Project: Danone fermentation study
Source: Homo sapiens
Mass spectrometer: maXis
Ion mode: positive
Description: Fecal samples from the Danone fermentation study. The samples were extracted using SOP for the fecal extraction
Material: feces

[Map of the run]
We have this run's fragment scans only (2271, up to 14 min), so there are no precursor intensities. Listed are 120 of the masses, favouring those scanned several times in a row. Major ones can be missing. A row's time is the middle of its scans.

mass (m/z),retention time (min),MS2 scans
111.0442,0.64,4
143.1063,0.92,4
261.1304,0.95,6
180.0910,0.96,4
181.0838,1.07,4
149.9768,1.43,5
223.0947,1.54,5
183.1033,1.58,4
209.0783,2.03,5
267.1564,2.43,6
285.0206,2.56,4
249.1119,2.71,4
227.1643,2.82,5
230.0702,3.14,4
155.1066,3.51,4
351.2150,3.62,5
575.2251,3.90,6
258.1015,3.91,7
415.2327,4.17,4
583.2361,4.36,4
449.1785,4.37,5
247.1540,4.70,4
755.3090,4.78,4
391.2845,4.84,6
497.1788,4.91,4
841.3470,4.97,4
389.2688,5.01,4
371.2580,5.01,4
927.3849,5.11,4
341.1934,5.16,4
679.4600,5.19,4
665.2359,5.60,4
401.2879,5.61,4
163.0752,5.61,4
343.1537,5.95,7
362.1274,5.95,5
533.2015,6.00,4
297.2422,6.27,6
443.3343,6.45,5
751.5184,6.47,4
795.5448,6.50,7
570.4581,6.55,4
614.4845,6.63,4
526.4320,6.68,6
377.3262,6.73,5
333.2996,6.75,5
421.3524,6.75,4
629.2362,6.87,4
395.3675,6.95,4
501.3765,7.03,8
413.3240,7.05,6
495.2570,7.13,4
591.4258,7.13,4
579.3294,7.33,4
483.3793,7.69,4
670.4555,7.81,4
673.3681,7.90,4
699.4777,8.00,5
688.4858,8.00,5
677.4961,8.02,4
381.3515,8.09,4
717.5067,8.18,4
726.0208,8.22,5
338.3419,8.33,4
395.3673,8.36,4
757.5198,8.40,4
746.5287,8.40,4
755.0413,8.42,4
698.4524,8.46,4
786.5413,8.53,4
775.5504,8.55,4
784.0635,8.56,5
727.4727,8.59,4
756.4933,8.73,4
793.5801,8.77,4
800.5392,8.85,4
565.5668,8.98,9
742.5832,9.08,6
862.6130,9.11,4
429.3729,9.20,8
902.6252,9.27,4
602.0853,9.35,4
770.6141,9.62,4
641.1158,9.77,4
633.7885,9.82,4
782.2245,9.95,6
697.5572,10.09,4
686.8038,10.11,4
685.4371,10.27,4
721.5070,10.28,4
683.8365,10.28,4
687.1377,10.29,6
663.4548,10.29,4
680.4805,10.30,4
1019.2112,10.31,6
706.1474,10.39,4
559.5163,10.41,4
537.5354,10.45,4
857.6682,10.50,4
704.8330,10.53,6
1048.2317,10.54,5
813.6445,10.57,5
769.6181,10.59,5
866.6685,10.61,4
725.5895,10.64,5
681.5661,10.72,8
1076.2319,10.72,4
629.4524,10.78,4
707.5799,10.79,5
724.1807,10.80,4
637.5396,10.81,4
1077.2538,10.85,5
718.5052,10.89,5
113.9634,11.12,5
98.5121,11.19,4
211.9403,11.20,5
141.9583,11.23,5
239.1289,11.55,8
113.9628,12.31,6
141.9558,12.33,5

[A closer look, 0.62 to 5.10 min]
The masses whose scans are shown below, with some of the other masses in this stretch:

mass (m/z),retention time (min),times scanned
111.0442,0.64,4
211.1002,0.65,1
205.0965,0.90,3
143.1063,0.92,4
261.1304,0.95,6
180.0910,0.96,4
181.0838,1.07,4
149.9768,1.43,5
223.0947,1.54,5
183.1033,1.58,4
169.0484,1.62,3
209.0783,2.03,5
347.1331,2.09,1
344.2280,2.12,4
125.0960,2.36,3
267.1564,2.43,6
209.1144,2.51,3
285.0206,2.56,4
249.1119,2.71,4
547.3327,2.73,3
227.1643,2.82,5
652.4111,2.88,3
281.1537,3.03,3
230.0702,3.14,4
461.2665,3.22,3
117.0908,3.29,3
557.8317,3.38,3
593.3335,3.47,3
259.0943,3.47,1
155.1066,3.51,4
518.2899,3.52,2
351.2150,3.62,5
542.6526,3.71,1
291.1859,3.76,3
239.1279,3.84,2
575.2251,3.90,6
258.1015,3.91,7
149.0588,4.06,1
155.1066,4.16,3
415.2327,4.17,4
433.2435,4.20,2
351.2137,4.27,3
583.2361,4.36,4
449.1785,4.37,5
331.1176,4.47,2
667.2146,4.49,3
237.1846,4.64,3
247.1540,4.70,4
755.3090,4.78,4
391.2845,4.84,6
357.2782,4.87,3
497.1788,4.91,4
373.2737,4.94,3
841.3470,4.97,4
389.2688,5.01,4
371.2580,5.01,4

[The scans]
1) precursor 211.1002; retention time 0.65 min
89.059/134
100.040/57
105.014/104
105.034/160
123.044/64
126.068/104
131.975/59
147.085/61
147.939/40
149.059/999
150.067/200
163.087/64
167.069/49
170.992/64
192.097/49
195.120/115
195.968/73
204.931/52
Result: Low-mass fragments fit 89.059 C4H9O2+. Formula: undetermined. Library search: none.

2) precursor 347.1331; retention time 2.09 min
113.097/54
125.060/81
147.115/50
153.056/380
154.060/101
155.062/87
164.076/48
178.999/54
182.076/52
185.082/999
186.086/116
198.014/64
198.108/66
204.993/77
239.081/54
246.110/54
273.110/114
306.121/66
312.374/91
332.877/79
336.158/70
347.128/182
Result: The ion is C15H23O9+.

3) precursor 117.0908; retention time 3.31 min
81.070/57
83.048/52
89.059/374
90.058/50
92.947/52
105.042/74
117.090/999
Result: Ion C6H13O2+, likely [M+H]+ of C6H12O2; structure open. (p = 0.95).
Assigned peaks:
- 81.070 = C6H9+ (loss of 2 H2O)
- 83.048 = C5H7O+
- 89.059 = C4H9O2+ (loss of C2H4)
- 117.090 = C6H13O2+ (precursor)
Ranked candidates for C6H12O2 [M+H]+:
- 4-Methylvaleric acid, CC(C)CCC(=O)O (17%)
- 2-Methylvaleric Acid, CCCC(C)C(=O)O (8%)
- 2,2-dimethylbutyric acid, CCC(C)(C)C(=O)O (7%)
- Butyl acetate, CCCCOC(C)=O (7%)
- Ethyl isobutyrate, CCOC(=O)C(C)C (4%)
- not listed (57%)

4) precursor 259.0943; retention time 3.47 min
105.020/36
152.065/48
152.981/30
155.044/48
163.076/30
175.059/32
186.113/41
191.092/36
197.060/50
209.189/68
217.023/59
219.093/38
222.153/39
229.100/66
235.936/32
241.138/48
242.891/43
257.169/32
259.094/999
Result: Ion formula probably C13H16NaO4+. This ion alone may not settle the call.

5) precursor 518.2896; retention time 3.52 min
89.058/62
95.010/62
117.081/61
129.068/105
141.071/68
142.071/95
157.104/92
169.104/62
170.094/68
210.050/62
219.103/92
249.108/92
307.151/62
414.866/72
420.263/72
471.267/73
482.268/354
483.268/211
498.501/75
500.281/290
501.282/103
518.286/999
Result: Mass differences fit 2 H2O to 482.268. Formula: undetermined. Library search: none.

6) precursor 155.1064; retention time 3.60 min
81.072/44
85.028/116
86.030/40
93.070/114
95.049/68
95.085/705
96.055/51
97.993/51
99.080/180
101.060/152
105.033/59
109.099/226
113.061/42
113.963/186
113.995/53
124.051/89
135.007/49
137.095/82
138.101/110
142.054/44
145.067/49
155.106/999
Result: The ion is C9H15O2+. (p = 1.00).
Assigned peaks:
- 85.028 = C4H5O2+ (loss of C5H10)
- 93.070 = C7H9+ (loss of C2H6O2)
- 95.049 = C6H7O+ (loss of C3H8O)
- 95.085 = C7H11+ (loss of C2H4O2)
- 99.080 = C6H11O+ (loss of C3H4O)
- 101.060 = C5H9O2+ (loss of C4H6)
- 137.095 = C9H13O+ (loss of H2O)
- 155.106 = C9H15O2+ (precursor)
Ranked candidates for C9H14O2 [M+H]+:
- 5-pentyl-3H-furan-2-one, CCCCCC1=CCC(=O)O1 (13%)
- 2-(2,4-dimethylcyclopent-3-en-1-yl)acetic acid, CC1=CC(C)C(CC(=O)O)C1 (4%)
- 2-spiro[3.3]heptan-3-ylacetic acid, O=C(O)CC1CCC12CCC2 (3%)
- not listed (80%)

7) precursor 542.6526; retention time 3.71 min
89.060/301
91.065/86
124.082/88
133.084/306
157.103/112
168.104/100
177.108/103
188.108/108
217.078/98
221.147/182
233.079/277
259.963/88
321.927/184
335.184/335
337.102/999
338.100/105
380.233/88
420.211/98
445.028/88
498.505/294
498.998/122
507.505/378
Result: Low-mass fragments fit 89.060 C4H9O2+. Possible markers: 89.060 (polyethylene glycol unit). Formula: undetermined. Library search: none.

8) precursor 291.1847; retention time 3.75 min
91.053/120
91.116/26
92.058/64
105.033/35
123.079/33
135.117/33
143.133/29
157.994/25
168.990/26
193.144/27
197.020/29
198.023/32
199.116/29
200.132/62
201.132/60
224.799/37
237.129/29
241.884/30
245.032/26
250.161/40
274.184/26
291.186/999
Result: Ion formula probably C20H23N2+. A better scan would help confirm this.

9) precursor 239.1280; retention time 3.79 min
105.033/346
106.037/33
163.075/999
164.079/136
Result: Ion C13H19O4+, likely [M+H]+ of C13H18O4; structure open. (p = 1.00). Likely class: Benzene and substituted derivatives.
Assigned peaks:
- 105.033 = C7H5O+ (loss of C6H14O3)
- 163.075 = C10H11O2+ (loss of C3H8O2)
Ranked candidates for C13H18O4 [M+H]+:
- 1-(2-hydroxypropoxy)propan-2-yl benzoate, CC(O)COCC(C)OC(=O)c1ccccc1 (19%)
- 1-(1-hydroxypropan-2-yloxy)propan-2-yl benzoate, CC(CO)OCC(C)OC(=O)c1ccccc1 (9%)
- 2-(2-hydroxypropoxy)propyl benzoate, CC(O)COC(C)COC(=O)c1ccccc1 (8%)
- 3-(3-hydroxypropoxy)propyl benzoate, O=C(OCCCOCCCO)c1ccccc1 (6%)
- 2-(1-hydroxypropan-2-yloxy)propyl benzoate, CC(CO)OC(C)COC(=O)c1ccccc1 (4%)
- not listed (54%)

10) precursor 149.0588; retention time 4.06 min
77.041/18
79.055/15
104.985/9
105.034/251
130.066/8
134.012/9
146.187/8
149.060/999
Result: Ion formula probably C9H9O2+. A better scan would help confirm this. (p = 0.73).
Assigned peaks:
- 79.055 = C6H7+ (loss of C3H2O2)
- 105.034 = C7H5O+ (loss of C2H4O)
- 149.060 = C9H9O2+ (precursor)
Ranked candidates:
- Cinnamic acid, O=C(O)C=Cc1ccccc1 as [M+H]+ (15%)
- Vinyl benzoate, C=COC(=O)c1ccccc1 as [M+H]+ (5%)
- 2-Hydroxyethyl benzoate, O=C(OCCO)c1ccccc1 as [M+H-H2O]+ (3%)
- not listed (77%)

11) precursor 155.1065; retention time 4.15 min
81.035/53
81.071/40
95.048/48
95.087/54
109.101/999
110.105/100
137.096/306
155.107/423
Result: Ion C9H15O2+, likely [M+H]+ of C9H14O2; structure open. (p = 0.98).
Assigned peaks:
- 95.048 = C6H7O+ (loss of C3H8O)
- 109.101 = C8H13+ (loss of CH2O2)
- 137.096 = C9H13O+ (loss of H2O)
- 155.107 = C9H15O2+ (precursor)
Ranked candidates for C9H14O2 [M+H]+:
- 2-nonen-4-olide, CCCCCC1C=CC(=O)O1 (43%)
- 2-butan-2-yl-2,3-dihydropyran-6-one, CCC(C)C1CC=CC(=O)O1 (5%)
- 2-butyl-3-methyl-2H-furan-5-one, CCCCC1OC(=O)C=C1C (3%)
- not listed (49%)

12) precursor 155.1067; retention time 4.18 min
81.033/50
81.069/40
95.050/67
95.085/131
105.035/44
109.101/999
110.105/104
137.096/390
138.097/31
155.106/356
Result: Ion C9H15O2+, likely [M+H]+ of C9H14O2; structure open. (p = 0.98).
Assigned peaks:
- 81.033 = C5H5O+ (loss of C4H10O)
- 81.069 = C6H9+ (loss of C3H6O2)
- 95.050 = C6H7O+ (loss of C3H8O)
- 95.085 = C7H11+ (loss of C2H4O2)
- 109.101 = C8H13+ (loss of CH2O2)
- 137.096 = C9H13O+ (loss of H2O)
- 155.106 = C9H15O2+ (precursor)
Ranked candidates for C9H14O2 [M+H]+:
- 2-nonen-4-olide, CCCCCC1C=CC(=O)O1 (43%)
- 2-butan-2-yl-2,3-dihydropyran-6-one, CCC(C)C1CC=CC(=O)O1 (5%)
- 2-butyl-3-methyl-2H-furan-5-one, CCCCC1OC(=O)C=C1C (3%)
- not listed (49%)

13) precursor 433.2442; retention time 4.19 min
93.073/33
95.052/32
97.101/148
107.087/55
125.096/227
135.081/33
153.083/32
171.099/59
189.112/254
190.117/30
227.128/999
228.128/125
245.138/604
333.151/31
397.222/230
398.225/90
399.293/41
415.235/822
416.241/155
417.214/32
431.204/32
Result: Ion formula probably C21H37O9+.
Assigned peaks:
- 97.101 = C7H13+
- 125.096 = C8H13O+
- 189.112 = C9H17O4+
- 227.128 = C12H19O4+
- 245.138 = C12H21O5+ (loss of C9H16O4)
- 397.222 = C21H33O7+ (loss of 2 H2O)

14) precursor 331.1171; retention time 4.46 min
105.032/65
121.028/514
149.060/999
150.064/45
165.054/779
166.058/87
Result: Ion C18H19O6+, likely [M+H]+ of C18H18O6; structure open. (p = 0.96). Likely class: Benzene and substituted derivatives.
Assigned peaks:
- 121.028 = C7H5O2+
- 149.060 = C9H9O2+ (loss of C9H10O4)
- 165.054 = C9H9O3+ (loss of C9H10O3)
Ranked candidates for C18H18O6 [M+H]+:
- O=C(OCCOCCOC(=O)c1ccc(O)cc1)c1ccccc1 (in silico) (15%)
- O=C(OCCOCCOC(=O)c1ccccc1O)c1ccccc1 (in silico) (3%)
- not listed (82%)

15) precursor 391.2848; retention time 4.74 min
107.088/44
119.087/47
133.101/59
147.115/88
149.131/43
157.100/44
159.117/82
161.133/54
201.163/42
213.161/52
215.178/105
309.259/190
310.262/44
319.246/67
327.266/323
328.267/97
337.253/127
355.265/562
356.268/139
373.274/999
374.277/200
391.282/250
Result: Formula C24H38O4, ion [M+H]+. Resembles 12-Ketolithocholic acid (CC(CCC(=O)O)C1CCC2C3CCC4CC(O)CCC4(C)C3CC(=O)C12C) but not peak for peak; possibly an isomer. Compound class: Lipids and lipid-like molecules > Steroids and steroid derivatives.
Assigned peaks:
- 133.101 = C10H13+
- 159.117 = C12H15+
- 161.133 = C12H17+
- 201.163 = C15H21+ (loss of C9H18O4)
- 215.178 = C16H23+ (loss of C8H16O4)
- 309.259 = C23H33+
- 327.266 = C23H35O+ (loss of CH2O2 + H2O)
- 337.253 = C24H33O+ (loss of 3 H2O)
- 355.265 = C24H35O2+ (loss of 2 H2O)
- 373.274 = C24H37O3+ (loss of H2O)
- 391.282 = C24H39O4+ (precursor)

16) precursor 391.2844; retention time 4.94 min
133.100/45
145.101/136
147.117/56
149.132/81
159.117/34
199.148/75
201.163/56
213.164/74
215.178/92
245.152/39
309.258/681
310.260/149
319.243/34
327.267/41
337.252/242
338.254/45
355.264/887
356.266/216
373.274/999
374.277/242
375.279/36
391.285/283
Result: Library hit: 12-Ketolithocholic acid; C24H38O4; [M+H]+; CC(CCC(=O)O)C1CCC2C3CCC4CC(O)CCC4(C)C3CC(=O)C12C. (Lipids and lipid-like molecules / Steroids and steroid derivatives).
Assigned peaks:
- 145.101 = C11H13+
- 149.132 = C11H17+
- 199.148 = C15H19+ (loss of C9H20O4)
- 201.163 = C15H21+ (loss of C9H18O4)
- 213.164 = C16H21+ (loss of C8H18O4)
- 215.178 = C16H23+ (loss of C8H16O4)
- 245.152 = C16H21O2+ (loss of C8H18O2)
- 309.258 = C23H33+
- 319.243 = C24H31+
- 327.267 = C23H35O+ (loss of CH2O2 + H2O)
- 337.252 = C24H33O+ (loss of 3 H2O)
- 355.264 = C24H35O2+ (loss of 2 H2O)
- 373.274 = C24H37O3+ (loss of H2O)
- 391.285 = C24H39O4+ (precursor)

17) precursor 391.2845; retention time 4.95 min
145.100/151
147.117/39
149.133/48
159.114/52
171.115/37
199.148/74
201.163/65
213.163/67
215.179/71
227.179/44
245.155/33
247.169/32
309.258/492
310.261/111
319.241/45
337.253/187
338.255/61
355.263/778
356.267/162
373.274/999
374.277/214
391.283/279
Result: 12-Ketolithocholic acid, C24H38O4, [M+H]+, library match (level 2). SMILES CC(CCC(=O)O)C1CCC2C3CCC4CC(O)CCC4(C)C3CC(=O)C12C. Class: Lipids and lipid-like molecules > Steroids and steroid derivatives.
Assigned peaks:
- 145.100 = C11H13+
- 149.133 = C11H17+
- 199.148 = C15H19+ (loss of C9H20O4)
- 201.163 = C15H21+ (loss of C9H18O4)
- 213.163 = C16H21+ (loss of C8H18O4)
- 215.179 = C16H23+ (loss of C8H16O4)
- 227.179 = C17H23+ (loss of C7H16O4)
- 245.155 = C16H21O2+ (loss of C8H18O2)
- 247.169 = C16H23O2+ (loss of C8H16O2)
- 309.258 = C23H33+
- 319.241 = C24H31+
- 337.253 = C24H33O+ (loss of 3 H2O)
- 355.263 = C24H35O2+ (loss of 2 H2O)
- 373.274 = C24H37O3+ (loss of H2O)
- 391.283 = C24H39O4+ (precursor)

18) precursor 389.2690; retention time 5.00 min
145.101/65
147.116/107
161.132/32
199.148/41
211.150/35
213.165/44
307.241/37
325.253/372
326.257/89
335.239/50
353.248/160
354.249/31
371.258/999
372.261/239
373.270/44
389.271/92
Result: The ion is C24H37O4+. (p = 1.00). Likely class: Steroids and steroid derivatives.
Assigned peaks:
- 145.101 = C11H13+
- 147.116 = C11H15+
- 199.148 = C15H19+ (loss of C9H18O4)
- 325.253 = C23H33O+ (loss of CH2O2 + H2O)
- 353.248 = C24H33O2+ (loss of 2 H2O)
- 371.258 = C24H35O3+ (loss of H2O)
- 389.271 = C24H37O4+ (precursor)

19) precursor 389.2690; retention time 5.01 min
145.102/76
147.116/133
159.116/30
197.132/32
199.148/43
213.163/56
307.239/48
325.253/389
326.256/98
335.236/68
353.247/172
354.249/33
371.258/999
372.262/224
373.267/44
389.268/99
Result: The ion is C24H37O4+. (p = 1.00). Likely class: Steroids and steroid derivatives.
Assigned peaks:
- 145.102 = C11H13+
- 147.116 = C11H15+
- 199.148 = C15H19+ (loss of C9H18O4)
- 213.163 = C16H21+ (loss of C8H16O4)
- 325.253 = C23H33O+ (loss of CH2O2 + H2O)
- 335.236 = C24H31O+ (loss of 3 H2O)
- 353.247 = C24H33O2+ (loss of 2 H2O)
- 371.258 = C24H35O3+ (loss of H2O)
- 389.268 = C24H37O4+ (precursor)

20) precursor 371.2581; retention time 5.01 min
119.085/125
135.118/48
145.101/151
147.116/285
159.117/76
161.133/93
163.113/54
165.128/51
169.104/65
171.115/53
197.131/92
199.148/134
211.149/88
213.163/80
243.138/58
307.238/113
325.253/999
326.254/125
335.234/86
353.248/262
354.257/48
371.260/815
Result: The ion is C24H35O3+. (p = 1.00). Likely class: Steroids and steroid derivatives.
Assigned peaks:
- 119.085 = C9H11+
- 145.101 = C11H13+
- 159.117 = C12H15+
- 165.128 = C11H17O+
- 197.131 = C15H17+ (loss of C9H18O3)
- 199.148 = C15H19+ (loss of C9H16O3)
- 211.149 = C16H19+ (loss of C8H16O3)
- 213.163 = C16H21+ (loss of C8H14O3)
- 243.138 = C16H19O2+ (loss of C8H16O)
- 325.253 = C23H33O+ (loss of CH2O2)
- 353.248 = C24H33O2+ (loss of H2O)
- 371.260 = C24H35O3+ (precursor)

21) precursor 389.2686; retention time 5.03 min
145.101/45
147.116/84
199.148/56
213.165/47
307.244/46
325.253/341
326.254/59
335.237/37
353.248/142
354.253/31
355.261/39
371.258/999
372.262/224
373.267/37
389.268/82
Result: The ion is C24H37O4+. (p = 1.00). Likely class: Steroids and steroid derivatives.
Assigned peaks:
- 145.101 = C11H13+
- 147.116 = C11H15+
- 199.148 = C15H19+ (loss of C9H18O4)
- 325.253 = C23H33O+ (loss of CH2O2 + H2O)
- 353.248 = C24H33O2+ (loss of 2 H2O)
- 371.258 = C24H35O3+ (loss of H2O)
- 389.268 = C24H37O4+ (precursor)

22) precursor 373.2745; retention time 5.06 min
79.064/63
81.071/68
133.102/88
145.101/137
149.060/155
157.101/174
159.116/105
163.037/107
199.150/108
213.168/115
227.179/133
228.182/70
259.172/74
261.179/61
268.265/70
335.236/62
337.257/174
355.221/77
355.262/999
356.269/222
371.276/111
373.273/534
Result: The ion is C24H37O3+. (p = 0.99). Likely class: Steroids and steroid derivatives.
Assigned peaks:
- 133.102 = C10H13+
- 145.101 = C11H13+
- 149.060 = C9H9O2+
- 157.101 = C12H13+
- 159.116 = C12H15+
- 227.179 = C17H23+ (loss of C7H14O3)
- 355.262 = C24H35O2+ (loss of H2O)
- 356.269 = C24H36O2+•
- 373.273 = C24H37O3+ (precursor)

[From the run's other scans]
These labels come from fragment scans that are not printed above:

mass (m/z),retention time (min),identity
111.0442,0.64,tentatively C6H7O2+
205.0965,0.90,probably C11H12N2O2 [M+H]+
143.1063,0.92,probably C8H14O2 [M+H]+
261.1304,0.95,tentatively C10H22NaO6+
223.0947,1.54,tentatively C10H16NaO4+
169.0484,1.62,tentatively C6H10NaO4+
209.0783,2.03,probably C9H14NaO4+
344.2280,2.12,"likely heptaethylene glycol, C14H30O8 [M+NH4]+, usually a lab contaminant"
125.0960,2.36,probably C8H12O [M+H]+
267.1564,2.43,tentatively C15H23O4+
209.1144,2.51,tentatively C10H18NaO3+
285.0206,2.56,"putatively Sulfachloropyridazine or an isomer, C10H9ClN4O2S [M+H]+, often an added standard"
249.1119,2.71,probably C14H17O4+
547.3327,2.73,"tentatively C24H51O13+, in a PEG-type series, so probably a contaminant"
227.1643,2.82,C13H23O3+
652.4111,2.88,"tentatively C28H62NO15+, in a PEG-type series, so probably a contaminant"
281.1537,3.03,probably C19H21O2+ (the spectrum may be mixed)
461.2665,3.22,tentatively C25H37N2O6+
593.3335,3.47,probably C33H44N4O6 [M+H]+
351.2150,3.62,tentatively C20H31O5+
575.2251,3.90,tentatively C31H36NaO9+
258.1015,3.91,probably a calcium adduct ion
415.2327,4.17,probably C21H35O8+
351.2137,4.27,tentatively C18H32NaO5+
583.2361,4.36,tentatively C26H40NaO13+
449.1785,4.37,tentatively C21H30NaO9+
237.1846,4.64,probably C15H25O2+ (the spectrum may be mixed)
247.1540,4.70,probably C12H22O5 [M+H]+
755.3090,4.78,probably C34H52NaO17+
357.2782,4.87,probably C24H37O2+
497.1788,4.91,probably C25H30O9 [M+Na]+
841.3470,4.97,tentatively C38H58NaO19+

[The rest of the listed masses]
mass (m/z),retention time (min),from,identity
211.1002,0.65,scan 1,unknown
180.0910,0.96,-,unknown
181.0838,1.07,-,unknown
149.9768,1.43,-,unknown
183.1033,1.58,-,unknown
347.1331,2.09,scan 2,probably C15H23O9+
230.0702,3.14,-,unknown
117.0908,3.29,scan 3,probably C6H12O2 [M+H]+
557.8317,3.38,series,"likely an ethoxylated polymer, one of a series 44.026 Da apart in neutral mass"
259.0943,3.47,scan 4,tentatively C13H16NaO4+
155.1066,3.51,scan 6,C9H15O2+
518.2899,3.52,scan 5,unknown
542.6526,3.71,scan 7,unknown
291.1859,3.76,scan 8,tentatively C20H23N2+
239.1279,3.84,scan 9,probably C13H18O4 [M+H]+
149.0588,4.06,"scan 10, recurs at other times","tentatively C9H9O2+ (perhaps background, or a peak's tail)"
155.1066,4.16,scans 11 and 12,probably C9H14O2 [M+H]+
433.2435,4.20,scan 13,tentatively C21H37O9+
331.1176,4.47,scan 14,probably C18H18O6 [M+H]+
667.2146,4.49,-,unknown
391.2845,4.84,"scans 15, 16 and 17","putatively 12-Ketolithocholic acid, C24H38O4 [M+H]+"
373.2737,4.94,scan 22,C24H37O3+
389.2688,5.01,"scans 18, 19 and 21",C24H37O4+
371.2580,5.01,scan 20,C24H35O3+